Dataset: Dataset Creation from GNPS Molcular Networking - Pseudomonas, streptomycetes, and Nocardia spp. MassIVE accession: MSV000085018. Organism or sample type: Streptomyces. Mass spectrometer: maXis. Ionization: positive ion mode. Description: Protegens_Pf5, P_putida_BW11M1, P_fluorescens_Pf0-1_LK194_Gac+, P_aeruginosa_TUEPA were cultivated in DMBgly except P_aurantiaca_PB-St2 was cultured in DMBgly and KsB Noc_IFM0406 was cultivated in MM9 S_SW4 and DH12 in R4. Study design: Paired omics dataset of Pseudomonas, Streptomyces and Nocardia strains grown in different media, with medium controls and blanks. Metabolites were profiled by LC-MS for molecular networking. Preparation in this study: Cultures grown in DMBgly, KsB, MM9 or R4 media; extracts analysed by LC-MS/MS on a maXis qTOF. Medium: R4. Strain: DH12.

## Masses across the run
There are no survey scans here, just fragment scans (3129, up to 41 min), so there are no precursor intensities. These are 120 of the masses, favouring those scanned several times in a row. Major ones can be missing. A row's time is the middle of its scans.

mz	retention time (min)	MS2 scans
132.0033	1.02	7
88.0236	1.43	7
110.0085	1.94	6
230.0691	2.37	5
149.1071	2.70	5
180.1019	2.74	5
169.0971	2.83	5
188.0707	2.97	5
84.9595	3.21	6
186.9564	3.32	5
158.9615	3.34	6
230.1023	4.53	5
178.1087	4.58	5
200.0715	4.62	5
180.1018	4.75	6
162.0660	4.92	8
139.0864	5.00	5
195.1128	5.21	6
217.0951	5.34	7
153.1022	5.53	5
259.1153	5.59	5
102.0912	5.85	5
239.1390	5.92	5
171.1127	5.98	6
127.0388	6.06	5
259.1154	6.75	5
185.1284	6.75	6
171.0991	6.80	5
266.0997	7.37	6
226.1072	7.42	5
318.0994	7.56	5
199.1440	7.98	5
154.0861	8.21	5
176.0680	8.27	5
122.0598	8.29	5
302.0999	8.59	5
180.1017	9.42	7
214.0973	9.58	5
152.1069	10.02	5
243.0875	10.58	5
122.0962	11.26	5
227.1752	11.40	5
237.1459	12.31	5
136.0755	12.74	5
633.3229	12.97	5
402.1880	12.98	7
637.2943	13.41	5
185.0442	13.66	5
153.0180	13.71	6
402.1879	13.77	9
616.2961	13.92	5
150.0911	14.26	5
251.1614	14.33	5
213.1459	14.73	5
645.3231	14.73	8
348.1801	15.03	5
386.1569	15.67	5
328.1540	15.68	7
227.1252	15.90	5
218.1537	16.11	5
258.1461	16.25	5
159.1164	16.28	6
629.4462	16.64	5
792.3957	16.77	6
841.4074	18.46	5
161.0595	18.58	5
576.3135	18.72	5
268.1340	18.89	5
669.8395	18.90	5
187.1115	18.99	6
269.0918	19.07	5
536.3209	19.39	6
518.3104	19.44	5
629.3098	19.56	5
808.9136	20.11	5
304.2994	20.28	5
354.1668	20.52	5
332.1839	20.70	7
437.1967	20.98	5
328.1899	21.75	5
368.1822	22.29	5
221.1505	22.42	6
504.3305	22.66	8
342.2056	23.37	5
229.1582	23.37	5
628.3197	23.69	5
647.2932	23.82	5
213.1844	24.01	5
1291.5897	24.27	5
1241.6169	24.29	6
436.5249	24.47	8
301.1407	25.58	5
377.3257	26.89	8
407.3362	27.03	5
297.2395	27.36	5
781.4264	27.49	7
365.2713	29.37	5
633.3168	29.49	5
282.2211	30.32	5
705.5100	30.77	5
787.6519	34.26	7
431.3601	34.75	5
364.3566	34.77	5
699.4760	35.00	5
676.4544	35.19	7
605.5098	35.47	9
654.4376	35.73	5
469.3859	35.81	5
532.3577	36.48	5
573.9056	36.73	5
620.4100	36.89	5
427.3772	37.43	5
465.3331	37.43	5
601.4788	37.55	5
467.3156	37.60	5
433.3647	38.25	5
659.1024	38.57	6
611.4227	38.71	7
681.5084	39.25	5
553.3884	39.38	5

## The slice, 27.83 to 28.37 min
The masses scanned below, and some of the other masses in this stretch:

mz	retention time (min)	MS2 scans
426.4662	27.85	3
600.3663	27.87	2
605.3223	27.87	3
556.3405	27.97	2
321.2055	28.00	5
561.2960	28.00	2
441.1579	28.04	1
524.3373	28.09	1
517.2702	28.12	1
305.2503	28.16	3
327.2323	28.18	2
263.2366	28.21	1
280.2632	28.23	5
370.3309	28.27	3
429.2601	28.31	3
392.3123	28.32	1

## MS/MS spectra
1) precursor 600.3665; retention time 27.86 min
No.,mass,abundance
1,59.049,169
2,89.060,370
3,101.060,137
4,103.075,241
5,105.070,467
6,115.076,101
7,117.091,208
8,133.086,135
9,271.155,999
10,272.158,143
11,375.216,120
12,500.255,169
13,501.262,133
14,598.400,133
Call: Low-mass fragments fit 133.086 C6H13O3+, 117.091 C6H13O2+, 115.076 C6H11O2+, 105.070 C8H9+, 103.075 C5H11O2+, 101.060 C5H9O2+, 89.060 C4H9O2+, 59.049 C3H7O+. No formula scored well. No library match.

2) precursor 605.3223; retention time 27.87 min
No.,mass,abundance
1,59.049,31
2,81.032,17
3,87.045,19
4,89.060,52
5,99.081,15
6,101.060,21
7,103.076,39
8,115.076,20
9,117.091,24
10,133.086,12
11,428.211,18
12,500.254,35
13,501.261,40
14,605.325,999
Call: Low-mass fragments fit 133.086 C6H13O3+, 117.091 C6H13O2+, 115.076 C6H11O2+, 103.076 C5H11O2+, 101.060 C5H9O2+, 99.081 C6H11O+, 89.060 C4H9O2+, 87.045 C4H7O2+, 59.049 C3H7O+. No formula scored well. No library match.

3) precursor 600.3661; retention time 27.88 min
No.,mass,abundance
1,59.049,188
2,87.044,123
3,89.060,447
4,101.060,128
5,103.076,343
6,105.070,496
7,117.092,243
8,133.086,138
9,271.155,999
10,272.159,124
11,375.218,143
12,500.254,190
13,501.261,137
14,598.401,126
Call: Low-mass fragments fit 117.092 C6H13O2+, 105.070 C8H9+, 103.076 C5H11O2+, 101.060 C5H9O2+, 89.060 C4H9O2+, 87.044 C4H7O2+, 59.049 C3H7O+. No formula scored well. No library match.

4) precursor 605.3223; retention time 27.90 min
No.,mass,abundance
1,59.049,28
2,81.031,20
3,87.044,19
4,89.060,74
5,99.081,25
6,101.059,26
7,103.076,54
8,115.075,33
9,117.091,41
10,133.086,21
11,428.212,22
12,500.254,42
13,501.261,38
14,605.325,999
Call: Low-mass fragments fit 133.086 C6H13O3+, 117.091 C6H13O2+, 103.076 C5H11O2+, 99.081 C6H11O+, 89.060 C4H9O2+, 87.044 C4H7O2+, 59.049 C3H7O+. No formula scored well. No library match.

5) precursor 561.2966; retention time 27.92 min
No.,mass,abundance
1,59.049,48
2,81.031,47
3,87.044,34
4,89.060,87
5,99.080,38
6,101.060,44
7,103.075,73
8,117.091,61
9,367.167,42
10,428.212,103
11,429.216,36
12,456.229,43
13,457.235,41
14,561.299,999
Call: Low-mass fragments fit 117.091 C6H13O2+, 103.075 C5H11O2+, 101.060 C5H9O2+, 99.080 C6H11O+, 89.060 C4H9O2+, 87.044 C4H7O2+, 59.049 C3H7O+. No formula scored well. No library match.

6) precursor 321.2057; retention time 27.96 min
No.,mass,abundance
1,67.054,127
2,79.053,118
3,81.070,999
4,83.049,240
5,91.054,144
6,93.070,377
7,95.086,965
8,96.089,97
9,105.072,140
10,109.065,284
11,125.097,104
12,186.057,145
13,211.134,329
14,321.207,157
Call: [M+H]+ of C19H28O4, probably 3,9-dicyclohex-3-enyl-2,4,8,10-tetraoxaspiro[5.5]undecane, C1=CCC(C2OCC3(CO2)COC(C2CC=CCC2)OC3)CC1.
Peaks: 67.054: C5H7+; 81.070: C6H9+; 83.049: C5H7O+; 91.054: C7H7+; 93.070: C7H9+; 95.086: C7H11+; 109.065: C7H9O+; 125.097: C8H13O+; 321.207: C19H29O4+ precursor
Ranked candidates for C19H28O4 [M+H]+: 3,9-dicyclohex-3-enyl-2,4,8,10-tetraoxaspiro[5.5]undecane, C1=CCC(C2OCC3(CO2)COC(C2CC=CCC2)OC3)CC1 0.73; none of these 0.27

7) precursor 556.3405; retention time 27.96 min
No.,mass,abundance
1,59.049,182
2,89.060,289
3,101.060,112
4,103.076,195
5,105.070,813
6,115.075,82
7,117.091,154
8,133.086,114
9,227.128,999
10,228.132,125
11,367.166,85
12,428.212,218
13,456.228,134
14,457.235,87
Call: Best ion formula, uncertain: C29H51NO7P+. The call may need more than this one scan.
Peaks: 59.049: C3H7O+; 101.060: C5H9O2+; 103.076: C5H11O2+; 105.070: C8H9+; 115.075: C6H11O2+; 117.091: C6H13O2+; 227.128: C12H19O4+; 367.166: C19H28O5P+; 456.228: C23H37O7P+•; 457.235: C23H38O7P+

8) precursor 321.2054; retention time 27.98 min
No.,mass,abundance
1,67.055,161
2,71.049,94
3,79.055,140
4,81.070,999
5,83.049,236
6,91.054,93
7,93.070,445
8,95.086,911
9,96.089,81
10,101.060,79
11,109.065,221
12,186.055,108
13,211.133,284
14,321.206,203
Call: [M+H]+ of C19H28O4, probably 3,9-dicyclohex-3-enyl-2,4,8,10-tetraoxaspiro[5.5]undecane, C1=CCC(C2OCC3(CO2)COC(C2CC=CCC2)OC3)CC1.
Peaks: 67.055: C5H7+; 71.049: C4H7O+; 79.055: C6H7+; 81.070: C6H9+; 83.049: C5H7O+; 91.054: C7H7+; 93.070: C7H9+; 95.086: C7H11+; 101.060: C5H9O2+; 109.065: C7H9O+; 211.133: C12H19O3+; 321.206: C19H29O4+ precursor
Ranked candidates for C19H28O4 [M+H]+: 3,9-dicyclohex-3-enyl-2,4,8,10-tetraoxaspiro[5.5]undecane, C1=CCC(C2OCC3(CO2)COC(C2CC=CCC2)OC3)CC1 0.73; none of these 0.27

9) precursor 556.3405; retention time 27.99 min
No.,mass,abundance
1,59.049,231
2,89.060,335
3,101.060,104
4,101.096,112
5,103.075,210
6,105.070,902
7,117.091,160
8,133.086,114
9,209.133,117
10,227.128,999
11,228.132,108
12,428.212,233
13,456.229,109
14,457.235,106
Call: Best ion formula, uncertain: C29H51NO7P+. The call may need more than this one scan.
Peaks: 59.049: C3H7O+; 101.060: C5H9O2+; 101.096: C6H13O+; 103.075: C5H11O2+; 105.070: C8H9+; 117.091: C6H13O2+; 209.133: C16H17+; 227.128: C12H19O4+; 456.229: C23H37O7P+•; 457.235: C23H38O7P+

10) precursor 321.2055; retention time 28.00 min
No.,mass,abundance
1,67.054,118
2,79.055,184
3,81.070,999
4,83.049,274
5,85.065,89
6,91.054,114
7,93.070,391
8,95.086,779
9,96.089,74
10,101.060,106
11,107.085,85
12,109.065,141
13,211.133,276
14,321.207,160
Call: [M+H]+ of C19H28O4, probably 3,9-dicyclohex-3-enyl-2,4,8,10-tetraoxaspiro[5.5]undecane, C1=CCC(C2OCC3(CO2)COC(C2CC=CCC2)OC3)CC1.
Peaks: 67.054: C5H7+; 79.055: C6H7+; 81.070: C6H9+; 83.049: C5H7O+; 85.065: C5H9O+; 91.054: C7H7+; 93.070: C7H9+; 95.086: C7H11+; 101.060: C5H9O2+; 107.085: C8H11+; 109.065: C7H9O+; 211.133: C12H19O3+; 321.207: C19H29O4+ precursor
Ranked candidates for C19H28O4 [M+H]+: 3,9-dicyclohex-3-enyl-2,4,8,10-tetraoxaspiro[5.5]undecane, C1=CCC(C2OCC3(CO2)COC(C2CC=CCC2)OC3)CC1 0.74; none of these 0.26

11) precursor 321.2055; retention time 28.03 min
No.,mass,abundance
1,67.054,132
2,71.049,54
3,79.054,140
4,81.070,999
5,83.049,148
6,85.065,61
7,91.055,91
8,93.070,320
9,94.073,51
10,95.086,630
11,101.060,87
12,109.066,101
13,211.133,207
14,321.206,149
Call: [M+H]+ of C19H28O4, probably 3,9-dicyclohex-3-enyl-2,4,8,10-tetraoxaspiro[5.5]undecane, C1=CCC(C2OCC3(CO2)COC(C2CC=CCC2)OC3)CC1.
Peaks: 67.054: C5H7+; 71.049: C4H7O+; 79.054: C6H7+; 81.070: C6H9+; 83.049: C5H7O+; 85.065: C5H9O+; 91.055: C7H7+; 93.070: C7H9+; 95.086: C7H11+; 101.060: C5H9O2+; 109.066: C7H9O+; 211.133: C12H19O3+; 321.206: C19H29O4+ precursor
Ranked candidates for C19H28O4 [M+H]+: 3,9-dicyclohex-3-enyl-2,4,8,10-tetraoxaspiro[5.5]undecane, C1=CCC(C2OCC3(CO2)COC(C2CC=CCC2)OC3)CC1 0.74; none of these 0.26

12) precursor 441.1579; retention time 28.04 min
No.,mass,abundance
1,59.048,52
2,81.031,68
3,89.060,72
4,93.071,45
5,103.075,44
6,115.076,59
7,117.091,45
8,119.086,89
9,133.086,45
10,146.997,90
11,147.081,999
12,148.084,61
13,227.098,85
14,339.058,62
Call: Best ion formula, uncertain: C26H27NaO3P+.

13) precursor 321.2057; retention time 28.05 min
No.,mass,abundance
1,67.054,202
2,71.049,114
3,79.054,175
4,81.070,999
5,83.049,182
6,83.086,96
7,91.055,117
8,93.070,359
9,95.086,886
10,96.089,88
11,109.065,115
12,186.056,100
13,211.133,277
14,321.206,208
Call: [M+H]+ of C19H28O4, probably 3,9-dicyclohex-3-enyl-2,4,8,10-tetraoxaspiro[5.5]undecane, C1=CCC(C2OCC3(CO2)COC(C2CC=CCC2)OC3)CC1.
Peaks: 67.054: C5H7+; 71.049: C4H7O+; 79.054: C6H7+; 81.070: C6H9+; 83.049: C5H7O+; 83.086: C6H11+; 91.055: C7H7+; 93.070: C7H9+; 95.086: C7H11+; 109.065: C7H9O+; 211.133: C12H19O3+; 321.206: C19H29O4+ precursor
Ranked candidates for C19H28O4 [M+H]+: 3,9-dicyclohex-3-enyl-2,4,8,10-tetraoxaspiro[5.5]undecane, C1=CCC(C2OCC3(CO2)COC(C2CC=CCC2)OC3)CC1 0.73; none of these 0.27

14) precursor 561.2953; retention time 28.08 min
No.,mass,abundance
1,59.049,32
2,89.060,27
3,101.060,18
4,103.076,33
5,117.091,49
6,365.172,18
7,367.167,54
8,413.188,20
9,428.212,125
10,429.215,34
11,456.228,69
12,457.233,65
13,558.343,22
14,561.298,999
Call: Low-mass fragments fit 117.091 C6H13O2+, 103.076 C5H11O2+, 101.060 C5H9O2+, 89.060 C4H9O2+, 59.049 C3H7O+. Tentative formulas, best first: C33H41N2O6+ 0.29. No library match.

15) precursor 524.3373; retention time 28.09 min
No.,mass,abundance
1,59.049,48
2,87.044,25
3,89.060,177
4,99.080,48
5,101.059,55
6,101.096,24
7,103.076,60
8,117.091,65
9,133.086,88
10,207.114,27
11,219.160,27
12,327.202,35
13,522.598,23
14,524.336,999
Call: Low-mass fragments fit 133.086 C6H13O3+, 117.091 C6H13O2+, 103.076 C5H11O2+, 101.096 C6H13O+, 89.060 C4H9O2+, 87.044 C4H7O2+, 59.049 C3H7O+. No formula scored well. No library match.

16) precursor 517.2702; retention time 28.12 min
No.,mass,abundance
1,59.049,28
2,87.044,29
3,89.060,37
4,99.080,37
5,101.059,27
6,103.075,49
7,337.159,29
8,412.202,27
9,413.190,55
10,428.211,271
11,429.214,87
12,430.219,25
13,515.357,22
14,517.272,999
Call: Low-mass fragments fit 99.080 C6H11O+, 89.060 C4H9O2+, 87.044 C4H7O2+, 59.049 C3H7O+. No formula scored well. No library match.

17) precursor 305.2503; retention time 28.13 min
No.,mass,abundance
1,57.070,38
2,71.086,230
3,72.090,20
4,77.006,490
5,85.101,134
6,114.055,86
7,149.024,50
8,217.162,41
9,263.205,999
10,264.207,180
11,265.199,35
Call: Ion C17H37O2S+, likely [M+H]+ of C17H36O2S; structure open.
Peaks: 71.086: C5H11+; 77.006: C2H5OS+; 85.101: C6H13+; 217.162: C12H25OS+; 263.205: C14H31O2S+
Ranked candidates for C17H36O2S [M+H]+: CCCCCCCCCCCCS(=O)CCOC(C)C (in silico) 0.16; none of these 0.84

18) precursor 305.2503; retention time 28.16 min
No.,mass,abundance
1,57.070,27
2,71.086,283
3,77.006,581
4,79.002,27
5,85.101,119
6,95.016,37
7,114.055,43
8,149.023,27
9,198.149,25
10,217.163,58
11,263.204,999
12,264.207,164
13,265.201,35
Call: Ion C17H37O2S+, likely [M+H]+ of C17H36O2S; structure open.
Peaks: 71.086: C5H11+; 77.006: C2H5OS+; 85.101: C6H13+; 217.163: C12H25OS+; 263.204: C14H31O2S+
Ranked candidates for C17H36O2S [M+H]+: CCCCCCCCCCCCS(=O)CCOC(C)C (in silico) 0.16; none of these 0.84

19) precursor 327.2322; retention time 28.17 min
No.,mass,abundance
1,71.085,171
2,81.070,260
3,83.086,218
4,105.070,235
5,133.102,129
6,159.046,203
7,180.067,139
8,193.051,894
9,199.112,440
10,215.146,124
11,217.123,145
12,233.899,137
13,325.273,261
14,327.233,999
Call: Comes out with scan 17, and the two masses fit one molecule, C17H36O2S, as [M+H]+ there and [M+Na]+ here. The ion is then C17H36NaO2S+.

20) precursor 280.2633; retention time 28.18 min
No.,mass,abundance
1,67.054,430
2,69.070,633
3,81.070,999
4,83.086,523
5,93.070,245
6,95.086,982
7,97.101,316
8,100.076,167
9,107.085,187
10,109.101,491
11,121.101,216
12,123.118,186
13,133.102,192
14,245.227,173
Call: A weak lead: FA 18:2 amide, C18H33NO, [M+H]+.
Peaks: 67.054: C5H7+; 69.070: C5H9+; 81.070: C6H9+; 83.086: C6H11+; 93.070: C7H9+; 95.086: C7H11+; 97.101: C7H13+; 100.076: C5H10NO+; 107.085: C8H11+; 109.101: C8H13+; 121.101: C9H13+; 123.118: C9H15+; 133.102: C10H13+; 245.227: C18H29+

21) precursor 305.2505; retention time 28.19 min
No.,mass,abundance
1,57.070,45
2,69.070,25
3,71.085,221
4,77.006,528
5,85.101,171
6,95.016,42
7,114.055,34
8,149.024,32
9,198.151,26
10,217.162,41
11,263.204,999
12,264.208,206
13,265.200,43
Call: Ion C17H37O2S+, likely [M+H]+ of C17H36O2S; structure open.
Peaks: 57.070: C4H9+; 71.085: C5H11+; 77.006: C2H5OS+; 85.101: C6H13+; 95.016: C2H7O2S+; 217.162: C12H25OS+; 263.204: C14H31O2S+
Ranked candidates for C17H36O2S [M+H]+: CCCCCCCCCCCCS(=O)CCOC(C)C (in silico) 0.16; none of these 0.84

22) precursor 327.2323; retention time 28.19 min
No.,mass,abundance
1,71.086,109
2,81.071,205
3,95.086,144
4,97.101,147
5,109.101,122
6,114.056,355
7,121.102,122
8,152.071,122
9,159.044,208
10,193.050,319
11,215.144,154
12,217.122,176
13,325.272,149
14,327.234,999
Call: Appears at about the same time as scan 17, and together they fit one molecule, C17H36O2S, as [M+H]+ there and [M+Na]+ here. That would make the ion C17H36NaO2S+.

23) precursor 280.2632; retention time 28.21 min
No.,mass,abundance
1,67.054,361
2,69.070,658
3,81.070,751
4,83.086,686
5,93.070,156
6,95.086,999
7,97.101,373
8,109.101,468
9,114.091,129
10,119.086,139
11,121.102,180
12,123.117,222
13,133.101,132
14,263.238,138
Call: A weak lead: FA 18:2 amide, C18H33NO, [M+H]+.
Peaks: 67.054: C5H7+; 69.070: C5H9+; 81.070: C6H9+; 83.086: C6H11+; 93.070: C7H9+; 95.086: C7H11+; 97.101: C7H13+; 109.101: C8H13+; 114.091: C6H12NO+; 119.086: C9H11+; 121.102: C9H13+; 123.117: C9H15+; 133.101: C10H13+; 263.238: C18H31O+

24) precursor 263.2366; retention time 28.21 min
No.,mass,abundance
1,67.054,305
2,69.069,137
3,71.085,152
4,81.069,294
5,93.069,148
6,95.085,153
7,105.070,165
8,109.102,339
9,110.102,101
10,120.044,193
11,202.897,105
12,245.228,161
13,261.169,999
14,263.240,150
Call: Elutes with scan 20, and the two masses fit one molecule, C18H33NO, as [M+H]+ there and [M+H-NH3]+ here. So this ion is probably C18H31O+.

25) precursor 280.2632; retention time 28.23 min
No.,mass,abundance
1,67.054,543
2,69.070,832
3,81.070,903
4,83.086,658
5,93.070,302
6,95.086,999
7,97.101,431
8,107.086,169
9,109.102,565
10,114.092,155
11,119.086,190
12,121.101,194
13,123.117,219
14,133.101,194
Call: A weak lead: FA 18:2 amide, C18H33NO, [M+H]+.
Peaks: 67.054: C5H7+; 69.070: C5H9+; 81.070: C6H9+; 83.086: C6H11+; 93.070: C7H9+; 95.086: C7H11+; 97.101: C7H13+; 107.086: C8H11+; 109.102: C8H13+; 114.092: C6H12NO+; 119.086: C9H11+; 121.101: C9H13+; 123.117: C9H15+; 133.101: C10H13+

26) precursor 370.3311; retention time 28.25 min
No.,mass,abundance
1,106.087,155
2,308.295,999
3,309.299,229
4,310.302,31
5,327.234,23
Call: A weak lead: FA 18:1 amide of 2-(2-aminoethoxy)ethanol, C22H43NO3, [M+H]+.
Peaks: 106.087: C4H12NO2+; 308.295: C20H38NO+

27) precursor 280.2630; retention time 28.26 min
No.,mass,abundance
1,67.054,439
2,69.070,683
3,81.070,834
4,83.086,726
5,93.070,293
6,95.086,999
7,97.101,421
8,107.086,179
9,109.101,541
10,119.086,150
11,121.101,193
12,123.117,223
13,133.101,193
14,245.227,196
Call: A weak lead: FA 18:2 amide, C18H33NO, [M+H]+.
Peaks: 67.054: C5H7+; 69.070: C5H9+; 81.070: C6H9+; 83.086: C6H11+; 93.070: C7H9+; 95.086: C7H11+; 97.101: C7H13+; 107.086: C8H11+; 109.101: C8H13+; 119.086: C9H11+; 121.101: C9H13+; 123.117: C9H15+; 133.101: C10H13+; 245.227: C18H29+

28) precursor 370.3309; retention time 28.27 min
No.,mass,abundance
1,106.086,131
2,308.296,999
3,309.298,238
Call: A weak lead: FA 18:1 amide of 2-(2-aminoethoxy)ethanol, C22H43NO3, [M+H]+.
Peaks: 106.086: C4H12NO2+; 308.296: C20H38NO+

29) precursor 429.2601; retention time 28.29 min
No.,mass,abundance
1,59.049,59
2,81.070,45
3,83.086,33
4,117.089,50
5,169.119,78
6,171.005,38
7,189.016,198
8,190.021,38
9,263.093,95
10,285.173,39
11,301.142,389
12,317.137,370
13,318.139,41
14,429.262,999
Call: Ion C24H38NaO5+, likely [M+Na]+ of C24H38O5; structure open.
Peaks: 59.049: C3H7O+; 81.070: C6H9+; 83.086: C6H11+; 189.016: C8H6NaO4+; 301.142: C16H22NaO4+; 317.137: C16H22NaO5+; 429.262: C24H38NaO5+ precursor

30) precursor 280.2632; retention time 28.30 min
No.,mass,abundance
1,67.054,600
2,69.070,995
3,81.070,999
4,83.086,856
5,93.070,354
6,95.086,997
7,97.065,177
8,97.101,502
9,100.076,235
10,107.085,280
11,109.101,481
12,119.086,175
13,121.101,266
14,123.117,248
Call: A weak lead: FA 18:2 amide, C18H33NO, [M+H]+.
Peaks: 67.054: C5H7+; 69.070: C5H9+; 81.070: C6H9+; 83.086: C6H11+; 93.070: C7H9+; 95.086: C7H11+; 97.065: C6H9O+; 97.101: C7H13+; 100.076: C5H10NO+; 107.085: C8H11+; 109.101: C8H13+; 119.086: C9H11+; 121.101: C9H13+; 123.117: C9H15+

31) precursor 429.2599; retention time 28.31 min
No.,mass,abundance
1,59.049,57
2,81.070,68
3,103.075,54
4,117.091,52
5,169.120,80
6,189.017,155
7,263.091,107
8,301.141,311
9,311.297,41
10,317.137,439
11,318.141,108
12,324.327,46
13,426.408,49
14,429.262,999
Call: Ion C24H38NaO5+, likely [M+Na]+ of C24H38O5; structure open.
Peaks: 59.049: C3H7O+; 81.070: C6H9+; 103.075: C5H11O2+; 117.091: C6H13O2+; 169.120: C8H18NaO2+; 189.017: C8H6NaO4+; 301.141: C16H22NaO4+; 317.137: C16H22NaO5+; 429.262: C24H38NaO5+ precursor

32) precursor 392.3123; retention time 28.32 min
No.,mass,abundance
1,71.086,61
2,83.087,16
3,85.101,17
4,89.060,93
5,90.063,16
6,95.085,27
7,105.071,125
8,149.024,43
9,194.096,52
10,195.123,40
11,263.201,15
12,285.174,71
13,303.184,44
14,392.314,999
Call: Elutes with scan 26, and together they fit one molecule, C22H43NO3, as [M+H]+ there and [M+Na]+ here. A weak lead: FA 18:1 amide of 2-(2-aminoethoxy)ethanol, C22H43NO3, [M+Na]+. This ion alone may not settle the call.
Peaks: 71.086: C5H11+; 83.087: C6H11+; 85.101: C6H13+; 95.085: C7H11+; 105.071: C8H9+; 392.314: C22H43NNaO3+ precursor

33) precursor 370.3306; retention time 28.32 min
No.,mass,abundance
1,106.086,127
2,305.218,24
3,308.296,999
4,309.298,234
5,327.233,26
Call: A weak lead: FA 18:1 amide of 2-(2-aminoethoxy)ethanol, C22H43NO3, [M+H]+.
Peaks: 106.086: C4H12NO2+; 308.296: C20H38NO+

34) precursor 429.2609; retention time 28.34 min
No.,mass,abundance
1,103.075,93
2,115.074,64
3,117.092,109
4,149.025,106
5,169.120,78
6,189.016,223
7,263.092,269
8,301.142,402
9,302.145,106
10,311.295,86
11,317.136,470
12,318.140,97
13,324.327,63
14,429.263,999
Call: Ion C24H38NaO5+, likely [M+Na]+ of C24H38O5; structure open.
Peaks: 103.075: C5H11O2+; 117.092: C6H13O2+; 149.025: C8H5O3+; 169.120: C8H18NaO2+; 189.016: C8H6NaO4+; 301.142: C16H22NaO4+; 317.136: C16H22NaO5+; 429.263: C24H38NaO5+ precursor

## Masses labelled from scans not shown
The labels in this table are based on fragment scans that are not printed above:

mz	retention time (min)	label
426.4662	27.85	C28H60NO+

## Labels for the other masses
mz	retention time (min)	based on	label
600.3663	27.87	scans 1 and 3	no label
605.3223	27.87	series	likely an ethoxylated polymer, one of a series 44.026 Da apart in neutral mass
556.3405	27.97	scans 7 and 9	tentatively C29H51NO7P+
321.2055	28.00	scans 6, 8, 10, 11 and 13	likely 3,9-dicyclohex-3-enyl-2,4,8,10-tetraoxaspiro[5.5]undecane, C19H28O4 [M+H]+
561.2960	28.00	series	likely an ethoxylated polymer, one of a series 44.026 Da apart in neutral mass
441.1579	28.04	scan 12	tentatively C26H27NaO3P+
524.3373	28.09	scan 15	no label
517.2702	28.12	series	likely an ethoxylated polymer, one of a series 44.026 Da apart in neutral mass
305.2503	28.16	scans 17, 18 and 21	probably C17H36O2S [M+H]+
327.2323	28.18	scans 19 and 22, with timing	probably [M+Na]+ of the molecule that gives 305.2503 (C17H36O2S)
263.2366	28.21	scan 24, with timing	probably [M+H-NH3]+ of the molecule that gives 280.2632 (tentatively FA 18:2 amide)
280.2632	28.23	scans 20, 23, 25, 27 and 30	tentatively FA 18:2 amide, C18H33NO [M+H]+
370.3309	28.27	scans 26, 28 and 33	tentatively FA 18:1 amide of 2-(2-aminoethoxy)ethanol, C22H43NO3 [M+H]+, usually a lab contaminant
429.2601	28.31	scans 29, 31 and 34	probably C24H38O5 [M+Na]+
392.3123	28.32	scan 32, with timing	probably [M+Na]+ of the molecule that gives 370.3309 (tentatively FA 18:1 amide of 2-(2-aminoethoxy)ethanol), usually a lab contaminant

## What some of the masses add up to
- At 28.16 min, 2 masses probably come from one molecule, C17H36O2S: 305.2503 [M+H]+ and 327.2323 [M+Na]+.
- At 28.23 min, 2 masses probably come from one molecule, tentatively FA 18:2 amide (C18H33NO): 280.2632 [M+H]+ and 263.2366 [M+H-NH3]+.
- At 28.27 min, 2 masses probably come from one molecule, tentatively FA 18:1 amide of 2-(2-aminoethoxy)ethanol (C22H43NO3), usually a lab contaminant: 370.3309 [M+H]+ and 392.3123 [M+Na]+.